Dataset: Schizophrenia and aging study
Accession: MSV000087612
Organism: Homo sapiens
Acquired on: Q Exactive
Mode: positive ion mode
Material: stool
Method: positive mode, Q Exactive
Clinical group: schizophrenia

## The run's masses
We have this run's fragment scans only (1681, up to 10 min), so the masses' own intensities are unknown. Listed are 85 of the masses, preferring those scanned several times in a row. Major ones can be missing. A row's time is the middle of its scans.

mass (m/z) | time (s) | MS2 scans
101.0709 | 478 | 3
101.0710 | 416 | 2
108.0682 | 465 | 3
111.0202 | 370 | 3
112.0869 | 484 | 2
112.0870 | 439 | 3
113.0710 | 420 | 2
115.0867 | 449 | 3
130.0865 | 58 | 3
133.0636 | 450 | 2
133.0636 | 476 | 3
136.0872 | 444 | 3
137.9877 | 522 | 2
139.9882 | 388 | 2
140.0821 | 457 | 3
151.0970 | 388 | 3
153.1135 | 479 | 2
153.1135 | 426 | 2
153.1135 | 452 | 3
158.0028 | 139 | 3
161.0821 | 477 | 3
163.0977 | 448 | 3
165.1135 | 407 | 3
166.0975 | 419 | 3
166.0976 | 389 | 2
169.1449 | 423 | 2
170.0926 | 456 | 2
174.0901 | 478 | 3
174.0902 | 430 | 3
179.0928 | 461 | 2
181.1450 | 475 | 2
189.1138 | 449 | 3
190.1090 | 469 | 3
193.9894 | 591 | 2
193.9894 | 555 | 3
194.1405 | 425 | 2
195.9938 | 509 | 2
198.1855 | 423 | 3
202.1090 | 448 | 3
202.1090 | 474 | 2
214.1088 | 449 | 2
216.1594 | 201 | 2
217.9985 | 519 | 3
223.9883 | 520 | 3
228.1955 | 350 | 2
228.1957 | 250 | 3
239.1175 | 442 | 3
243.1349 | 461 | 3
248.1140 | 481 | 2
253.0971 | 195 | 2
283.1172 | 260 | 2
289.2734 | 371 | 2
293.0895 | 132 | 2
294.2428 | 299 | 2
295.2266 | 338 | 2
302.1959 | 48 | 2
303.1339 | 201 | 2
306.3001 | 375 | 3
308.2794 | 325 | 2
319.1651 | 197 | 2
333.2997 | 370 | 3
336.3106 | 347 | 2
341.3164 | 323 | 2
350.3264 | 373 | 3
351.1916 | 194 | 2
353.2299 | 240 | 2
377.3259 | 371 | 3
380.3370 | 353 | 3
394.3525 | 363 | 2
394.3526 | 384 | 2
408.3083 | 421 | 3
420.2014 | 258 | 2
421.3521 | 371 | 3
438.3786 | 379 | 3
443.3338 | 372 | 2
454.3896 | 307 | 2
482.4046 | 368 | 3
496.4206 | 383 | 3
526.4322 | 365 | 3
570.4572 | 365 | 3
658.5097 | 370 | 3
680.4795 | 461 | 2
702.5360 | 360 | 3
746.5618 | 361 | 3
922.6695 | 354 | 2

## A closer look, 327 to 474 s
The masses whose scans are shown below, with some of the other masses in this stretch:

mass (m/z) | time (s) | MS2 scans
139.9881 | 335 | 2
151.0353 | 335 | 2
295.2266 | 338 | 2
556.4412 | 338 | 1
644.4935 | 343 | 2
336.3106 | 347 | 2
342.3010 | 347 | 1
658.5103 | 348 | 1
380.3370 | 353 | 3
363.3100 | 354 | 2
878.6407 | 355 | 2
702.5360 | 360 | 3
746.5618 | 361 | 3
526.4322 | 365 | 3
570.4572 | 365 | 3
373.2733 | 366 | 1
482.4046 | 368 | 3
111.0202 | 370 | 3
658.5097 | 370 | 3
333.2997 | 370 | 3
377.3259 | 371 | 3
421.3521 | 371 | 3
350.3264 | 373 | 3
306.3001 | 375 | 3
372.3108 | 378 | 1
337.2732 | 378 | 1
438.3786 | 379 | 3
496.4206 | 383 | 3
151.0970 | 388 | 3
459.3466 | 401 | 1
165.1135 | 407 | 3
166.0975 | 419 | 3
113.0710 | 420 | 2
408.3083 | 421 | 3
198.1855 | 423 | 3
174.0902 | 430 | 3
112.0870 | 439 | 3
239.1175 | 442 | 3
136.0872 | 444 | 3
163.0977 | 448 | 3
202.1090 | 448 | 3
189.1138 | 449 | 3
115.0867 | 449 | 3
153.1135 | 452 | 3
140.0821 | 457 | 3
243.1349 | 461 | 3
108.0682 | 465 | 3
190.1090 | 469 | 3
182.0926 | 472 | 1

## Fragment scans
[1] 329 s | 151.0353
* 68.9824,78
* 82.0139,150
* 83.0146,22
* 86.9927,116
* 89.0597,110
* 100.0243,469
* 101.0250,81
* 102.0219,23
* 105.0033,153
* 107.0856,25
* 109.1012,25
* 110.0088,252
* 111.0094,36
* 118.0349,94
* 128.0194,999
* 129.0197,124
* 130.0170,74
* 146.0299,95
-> Probably not a sample metabolite as such: magnesium adduct ion, MgC5H7N2O2+. Confidence 0.79.

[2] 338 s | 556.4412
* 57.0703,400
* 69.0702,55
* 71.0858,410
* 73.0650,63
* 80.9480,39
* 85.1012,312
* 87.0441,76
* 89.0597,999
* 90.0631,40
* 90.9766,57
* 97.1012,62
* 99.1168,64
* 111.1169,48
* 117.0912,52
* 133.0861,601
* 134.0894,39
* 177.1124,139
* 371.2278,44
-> Assigned product ions: 133.0861 C6H13O3+, 89.0597 C4H9O2+. Likely Octaethylene glycol monododecyl ether, CCCCCCCCCCCCOCCOCCOCCOCCOCCOCCOCCOCCO or a close isomer (C28H58O9, [M+NH4]+). Confidence 0.74. Likely class: Organooxygen compounds.

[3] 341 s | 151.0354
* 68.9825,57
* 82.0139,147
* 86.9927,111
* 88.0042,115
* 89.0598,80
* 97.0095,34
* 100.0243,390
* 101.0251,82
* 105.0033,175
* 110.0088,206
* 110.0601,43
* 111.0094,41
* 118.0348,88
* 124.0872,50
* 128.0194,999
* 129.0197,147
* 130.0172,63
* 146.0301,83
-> Probably not a sample metabolite as such: magnesium adduct ion, MgC5H7N2O2+. Confidence 0.79.

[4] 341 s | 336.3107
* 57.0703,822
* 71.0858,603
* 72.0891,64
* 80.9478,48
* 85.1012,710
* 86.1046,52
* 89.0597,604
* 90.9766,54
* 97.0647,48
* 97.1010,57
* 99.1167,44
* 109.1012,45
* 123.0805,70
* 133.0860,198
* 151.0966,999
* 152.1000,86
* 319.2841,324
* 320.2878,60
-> Peaks explained: 151.0966 C6H15O4+, 85.1012 C6H13+, 71.0858 C5H11+, 57.0703 C4H9+. Likely Triethylene Glycol Monododecyl Ether, CCCCCCCCCCCCOCCOCCOCCO or a close isomer (C18H38O4, [M+NH4]+). Confidence 0.77. Likely class: Organooxygen compounds.

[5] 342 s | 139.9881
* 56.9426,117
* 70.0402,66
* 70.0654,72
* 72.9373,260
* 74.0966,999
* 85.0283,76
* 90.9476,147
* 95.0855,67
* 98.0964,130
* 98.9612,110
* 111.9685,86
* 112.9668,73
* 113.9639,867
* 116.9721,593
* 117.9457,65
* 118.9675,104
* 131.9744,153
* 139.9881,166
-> Likely inorganic or metal-containing ion. Confidence 0.80.

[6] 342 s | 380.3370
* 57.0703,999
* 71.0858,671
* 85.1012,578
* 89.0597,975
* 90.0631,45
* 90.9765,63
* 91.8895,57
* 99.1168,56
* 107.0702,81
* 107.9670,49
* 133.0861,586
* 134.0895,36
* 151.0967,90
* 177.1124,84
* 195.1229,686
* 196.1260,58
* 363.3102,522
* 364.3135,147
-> Assigned ions: 363.3102 C20H43O5+, 195.1229 C8H19O5+, 151.0967 C6H15O4+, 85.1012 C6H13+, 71.0858 C5H11+, 57.0703 C4H9+. Likely 3,6,9,12-Tetraoxatetracosan-1-ol, CCCCCCCCCCCCOCCOCCOCCOCCO or a close isomer (C20H42O5, [M+NH4]+). Confidence 0.78. Likely class: Organooxygen compounds.

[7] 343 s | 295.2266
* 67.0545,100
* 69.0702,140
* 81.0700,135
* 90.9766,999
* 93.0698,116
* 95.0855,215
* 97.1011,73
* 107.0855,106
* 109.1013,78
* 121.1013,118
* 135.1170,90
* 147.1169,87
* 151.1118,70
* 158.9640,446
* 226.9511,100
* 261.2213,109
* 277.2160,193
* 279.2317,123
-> C18H31O3+; most likely C18H30O3 as [M+H]+. No structure assigned. Some main peaks are unassigned, so the spectrum may be mixed.

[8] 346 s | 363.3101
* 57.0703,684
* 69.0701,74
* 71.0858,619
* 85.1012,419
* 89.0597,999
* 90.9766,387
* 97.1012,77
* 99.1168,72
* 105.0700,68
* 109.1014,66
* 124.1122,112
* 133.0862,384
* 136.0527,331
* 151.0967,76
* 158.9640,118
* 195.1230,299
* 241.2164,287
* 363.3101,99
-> Comes out with scan 6, and together they fit one molecule, C20H42O5, as [M+NH4]+ there and [M+H]+ here. Assigned ions: 195.1230 C8H19O5+, 85.1012 C6H13+, 71.0858 C5H11+, 57.0703 C4H9+. Likely 3,6,9,12-Tetraoxatetracosan-1-ol, CCCCCCCCCCCCOCCOCCOCCOCCO or a close isomer (C20H42O5, [M+H]+). Confidence 0.83. Likely class: Organooxygen compounds.

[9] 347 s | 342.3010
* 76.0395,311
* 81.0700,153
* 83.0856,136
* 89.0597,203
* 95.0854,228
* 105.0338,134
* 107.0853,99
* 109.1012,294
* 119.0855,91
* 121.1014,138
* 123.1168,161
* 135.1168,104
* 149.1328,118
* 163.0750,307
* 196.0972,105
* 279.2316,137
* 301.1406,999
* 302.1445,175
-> Peaks explained: 109.1012 C8H13+, 95.0854 C7H11+. Ion formula C20H40NO3+; adduct and structure open. Confidence 0.96.

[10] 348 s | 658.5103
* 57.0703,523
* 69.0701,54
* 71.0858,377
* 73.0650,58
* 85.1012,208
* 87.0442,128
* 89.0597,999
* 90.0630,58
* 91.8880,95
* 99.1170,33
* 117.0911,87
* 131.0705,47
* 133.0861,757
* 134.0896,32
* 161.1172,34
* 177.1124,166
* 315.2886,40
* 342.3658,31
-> Assigned product ions: 133.0861 C6H13O3+, 89.0597 C4H9O2+, 71.0858 C5H11+, 57.0703 C4H9+. [M+NH4]+ of C33H68O11; a weak lead is C13-Alcohol-10-ethoxylate, CCCCCCCCCCCCCOCCOCCOCCOCCOCCOCCOCCOCCOCCOCCO or something close to it. Confidence 0.52. Likely class: Organooxygen compounds.
Chance of each structure for C33H68O11 [M+NH4]+: C13-Alcohol-10-ethoxylate, CCCCCCCCCCCCCOCCOCCOCCOCCOCCOCCOCCOCCOCCOCCO 38%; CC(C)CCCCCCCCCCOCCOCCOCCOCCOCCOCCOCCOCCOCCOCCO 4%; other 58%

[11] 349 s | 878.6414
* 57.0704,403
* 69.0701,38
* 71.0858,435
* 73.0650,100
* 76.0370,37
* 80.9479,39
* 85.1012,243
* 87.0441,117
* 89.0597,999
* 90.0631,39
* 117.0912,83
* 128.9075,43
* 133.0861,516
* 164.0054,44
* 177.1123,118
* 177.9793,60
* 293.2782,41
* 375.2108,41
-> [M+NH4]+ of C43H88O16; a weak lead is CCCCCCCCCCCCCOCCOCCOCCOCCOCCOCCOCCOCCOCCOCCOCCOCCOCCOCCOCCO or something close to it. Confidence 0.51.
Chance of each structure for C43H88O16 [M+NH4]+: CCCCCCCCCCCCCOCCOCCOCCOCCOCCOCCOCCOCCOCCOCCOCCOCCOCCOCCOCCO 28%; CC(C)CCCCCCCCCCOCCOCCOCCOCCOCCOCCOCCOCCOCCOCCOCCOCCOCCOCCOCCO 7%; other 65%

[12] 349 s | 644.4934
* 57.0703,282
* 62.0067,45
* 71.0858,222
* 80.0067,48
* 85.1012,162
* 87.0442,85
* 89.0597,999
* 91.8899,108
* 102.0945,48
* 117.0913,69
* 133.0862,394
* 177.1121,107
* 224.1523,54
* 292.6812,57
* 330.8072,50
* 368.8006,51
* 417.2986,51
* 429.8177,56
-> Assigned ions: 133.0862 C6H13O3+, 89.0597 C4H9O2+, 57.0703 C4H9+. [M+NH4]+ of C32H66O11; a weak lead is CCCCCCCCCCCCOCCOCCOCCOCCOCCOCCOCCOCCOCCOCCO or something close to it. Confidence 0.51. Likely class: Organooxygen compounds.

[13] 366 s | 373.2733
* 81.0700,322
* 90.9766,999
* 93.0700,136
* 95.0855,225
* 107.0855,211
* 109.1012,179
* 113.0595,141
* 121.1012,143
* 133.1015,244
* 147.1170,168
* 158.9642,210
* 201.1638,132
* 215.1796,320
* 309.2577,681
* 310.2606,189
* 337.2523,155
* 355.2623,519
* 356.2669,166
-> Ion formula C24H37O3+; adduct and structure open. Confidence 0.99. Likely class: Steroids and steroid derivatives.
Chance of each structure for C24H36O3 [M+H]+: CC(CCC(=O)O)C1CCC2C3=CCC4CCCCC4(C)C3CC(=O)C21C (in silico) 10%; other 90%

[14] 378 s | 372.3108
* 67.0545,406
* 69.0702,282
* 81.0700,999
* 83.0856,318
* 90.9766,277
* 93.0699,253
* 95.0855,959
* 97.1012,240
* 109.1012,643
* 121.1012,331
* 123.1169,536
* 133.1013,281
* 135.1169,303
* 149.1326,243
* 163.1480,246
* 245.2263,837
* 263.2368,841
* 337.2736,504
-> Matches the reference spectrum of MG 18:2: C21H38O4, ion [M+NH4]+. Belongs to monoacylglycerol.

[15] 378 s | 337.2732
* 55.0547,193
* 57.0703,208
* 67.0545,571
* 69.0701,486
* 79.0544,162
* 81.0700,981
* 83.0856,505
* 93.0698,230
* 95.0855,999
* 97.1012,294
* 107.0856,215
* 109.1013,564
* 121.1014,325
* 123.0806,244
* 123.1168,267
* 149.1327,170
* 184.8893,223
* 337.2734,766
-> Elutes with scan 14, and the two masses fit one molecule, C21H38O4, as [M+NH4]+ there and [M+H-H2O]+ here. Fragment formulas: 109.1013 C8H13+, 95.0855 C7H11+, 83.0856 C6H11+, 81.0700 C6H9+, 69.0701 C5H9+, 67.0545 C5H7+. A weak lead: MG 18:2, C21H38O4, [M+H-H2O]+. Confidence 0.69.

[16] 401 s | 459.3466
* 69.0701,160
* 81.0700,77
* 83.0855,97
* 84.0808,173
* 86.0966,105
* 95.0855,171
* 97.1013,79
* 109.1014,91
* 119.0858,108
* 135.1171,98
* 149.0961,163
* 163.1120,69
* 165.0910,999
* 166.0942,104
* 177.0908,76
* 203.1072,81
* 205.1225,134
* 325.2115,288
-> Fragments with one fitting formula: 149.0961 C10H13O+, 119.0858 C9H11+, 95.0855 C7H11+, 84.0808 C5H10N+, 69.0701 C5H9+. Commonly read as 84.0808 (lysine or pipecolate immonium), though other structures fit.

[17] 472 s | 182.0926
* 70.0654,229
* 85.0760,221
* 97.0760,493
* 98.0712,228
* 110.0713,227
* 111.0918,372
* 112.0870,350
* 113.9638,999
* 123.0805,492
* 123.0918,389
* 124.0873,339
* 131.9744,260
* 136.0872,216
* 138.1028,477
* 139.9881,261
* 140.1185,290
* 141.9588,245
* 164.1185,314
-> Tentative composition C8H12N3O2+. The call may need more than this one scan. Confidence 0.62.
Chance of each structure for C8H11N3O2 [M+H]+: CC1NC(C(=O)O)Cc2[nH]cnc21 18%; CC1(C(=O)O)Cc2nc[nH]c2CN1 3%; other 79%

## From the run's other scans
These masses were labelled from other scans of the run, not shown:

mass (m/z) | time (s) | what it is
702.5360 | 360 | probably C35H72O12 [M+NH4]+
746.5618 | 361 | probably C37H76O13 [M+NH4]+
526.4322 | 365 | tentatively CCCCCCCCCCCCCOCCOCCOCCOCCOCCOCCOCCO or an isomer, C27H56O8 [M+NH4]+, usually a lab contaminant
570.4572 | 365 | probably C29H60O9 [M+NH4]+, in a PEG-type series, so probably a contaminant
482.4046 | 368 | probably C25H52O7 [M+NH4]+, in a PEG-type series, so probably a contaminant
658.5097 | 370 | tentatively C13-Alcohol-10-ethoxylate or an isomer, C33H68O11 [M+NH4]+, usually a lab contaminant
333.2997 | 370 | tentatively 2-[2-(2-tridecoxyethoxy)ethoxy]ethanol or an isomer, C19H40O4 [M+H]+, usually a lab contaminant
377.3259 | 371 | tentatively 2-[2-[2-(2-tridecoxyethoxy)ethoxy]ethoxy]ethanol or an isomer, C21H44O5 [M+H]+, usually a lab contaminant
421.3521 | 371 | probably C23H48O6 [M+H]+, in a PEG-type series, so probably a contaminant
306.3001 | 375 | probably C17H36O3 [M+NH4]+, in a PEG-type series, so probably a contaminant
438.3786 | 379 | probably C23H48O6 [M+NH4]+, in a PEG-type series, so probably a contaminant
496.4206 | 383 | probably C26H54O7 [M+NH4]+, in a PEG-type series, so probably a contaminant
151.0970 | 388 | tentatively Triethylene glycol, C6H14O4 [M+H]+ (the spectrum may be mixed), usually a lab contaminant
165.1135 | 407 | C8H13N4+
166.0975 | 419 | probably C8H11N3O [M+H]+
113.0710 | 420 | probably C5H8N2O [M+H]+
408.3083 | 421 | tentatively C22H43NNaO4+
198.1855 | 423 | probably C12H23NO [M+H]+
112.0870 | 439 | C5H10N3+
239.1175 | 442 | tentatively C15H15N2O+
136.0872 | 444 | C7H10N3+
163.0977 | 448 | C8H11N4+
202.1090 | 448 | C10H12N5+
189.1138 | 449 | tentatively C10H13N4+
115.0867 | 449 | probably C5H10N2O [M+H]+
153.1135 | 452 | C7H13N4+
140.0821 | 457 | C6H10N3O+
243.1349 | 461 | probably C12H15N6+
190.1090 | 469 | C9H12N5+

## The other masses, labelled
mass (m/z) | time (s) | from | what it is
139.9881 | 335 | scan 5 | probably an inorganic or metal-containing ion
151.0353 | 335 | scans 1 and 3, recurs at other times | probably a magnesium adduct ion (perhaps background, or a peak's tail)
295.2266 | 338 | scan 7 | probably C18H30O3 [M+H]+ (the spectrum may be mixed)
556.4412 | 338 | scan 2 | likely Octaethylene glycol monododecyl ether or an isomer, C28H58O9 [M+NH4]+, usually a lab contaminant
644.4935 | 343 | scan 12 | tentatively CCCCCCCCCCCCOCCOCCOCCOCCOCCOCCOCCOCCOCCOCCO or an isomer, C32H66O11 [M+NH4]+, usually a lab contaminant
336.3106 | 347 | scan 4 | likely Triethylene Glycol Monododecyl Ether or an isomer, C18H38O4 [M+NH4]+, usually a lab contaminant
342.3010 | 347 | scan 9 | C20H40NO3+
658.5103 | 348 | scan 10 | tentatively C13-Alcohol-10-ethoxylate or an isomer, C33H68O11 [M+NH4]+, usually a lab contaminant
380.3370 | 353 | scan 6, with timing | probably [M+NH4]+ of the molecule that gives 363.3100 (likely 3,6,9,12-Tetraoxatetracosan-1-ol or an isomer), usually a lab contaminant
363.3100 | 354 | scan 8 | likely 3,6,9,12-Tetraoxatetracosan-1-ol or an isomer, C20H42O5 [M+H]+, usually a lab contaminant
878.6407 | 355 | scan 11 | tentatively CCCCCCCCCCCCCOCCOCCOCCOCCOCCOCCOCCOCCOCCOCCOCCOCCOCCOCCOCCO or an isomer, C43H88O16 [M+NH4]+, usually a lab contaminant
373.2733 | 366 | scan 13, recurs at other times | C24H37O3+ (perhaps background, or a peak's tail)
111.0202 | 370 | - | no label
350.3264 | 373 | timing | probably [M+NH4]+ of the molecule that gives 333.2997 (tentatively 2-[2-(2-tridecoxyethoxy)ethoxy]ethanol or an isomer), usually a lab contaminant
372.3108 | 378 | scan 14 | putatively MG 18:2, C21H38O4 [M+NH4]+
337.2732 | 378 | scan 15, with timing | probably [M+H-H2O]+ of the molecule that gives 372.3108 (putatively MG 18:2)
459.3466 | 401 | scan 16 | no label
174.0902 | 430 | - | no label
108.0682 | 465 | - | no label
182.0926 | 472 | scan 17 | tentatively C8H12N3O2+

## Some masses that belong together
- At 354 s, 2 masses probably come from one molecule, likely 3,6,9,12-Tetraoxatetracosan-1-ol or an isomer (C20H42O5), usually a lab contaminant: 363.3100 [M+H]+ and 380.3370 [M+NH4]+.
- At 370 s, 2 masses probably come from one molecule, tentatively 2-[2-(2-tridecoxyethoxy)ethoxy]ethanol or an isomer (C19H40O4), usually a lab contaminant: 333.2997 [M+H]+ and 350.3264 [M+NH4]+.
- At 378 s, 2 masses probably come from one molecule, putatively MG 18:2 (C21H38O4): 372.3108 [M+NH4]+ and 337.2732 [M+H-H2O]+.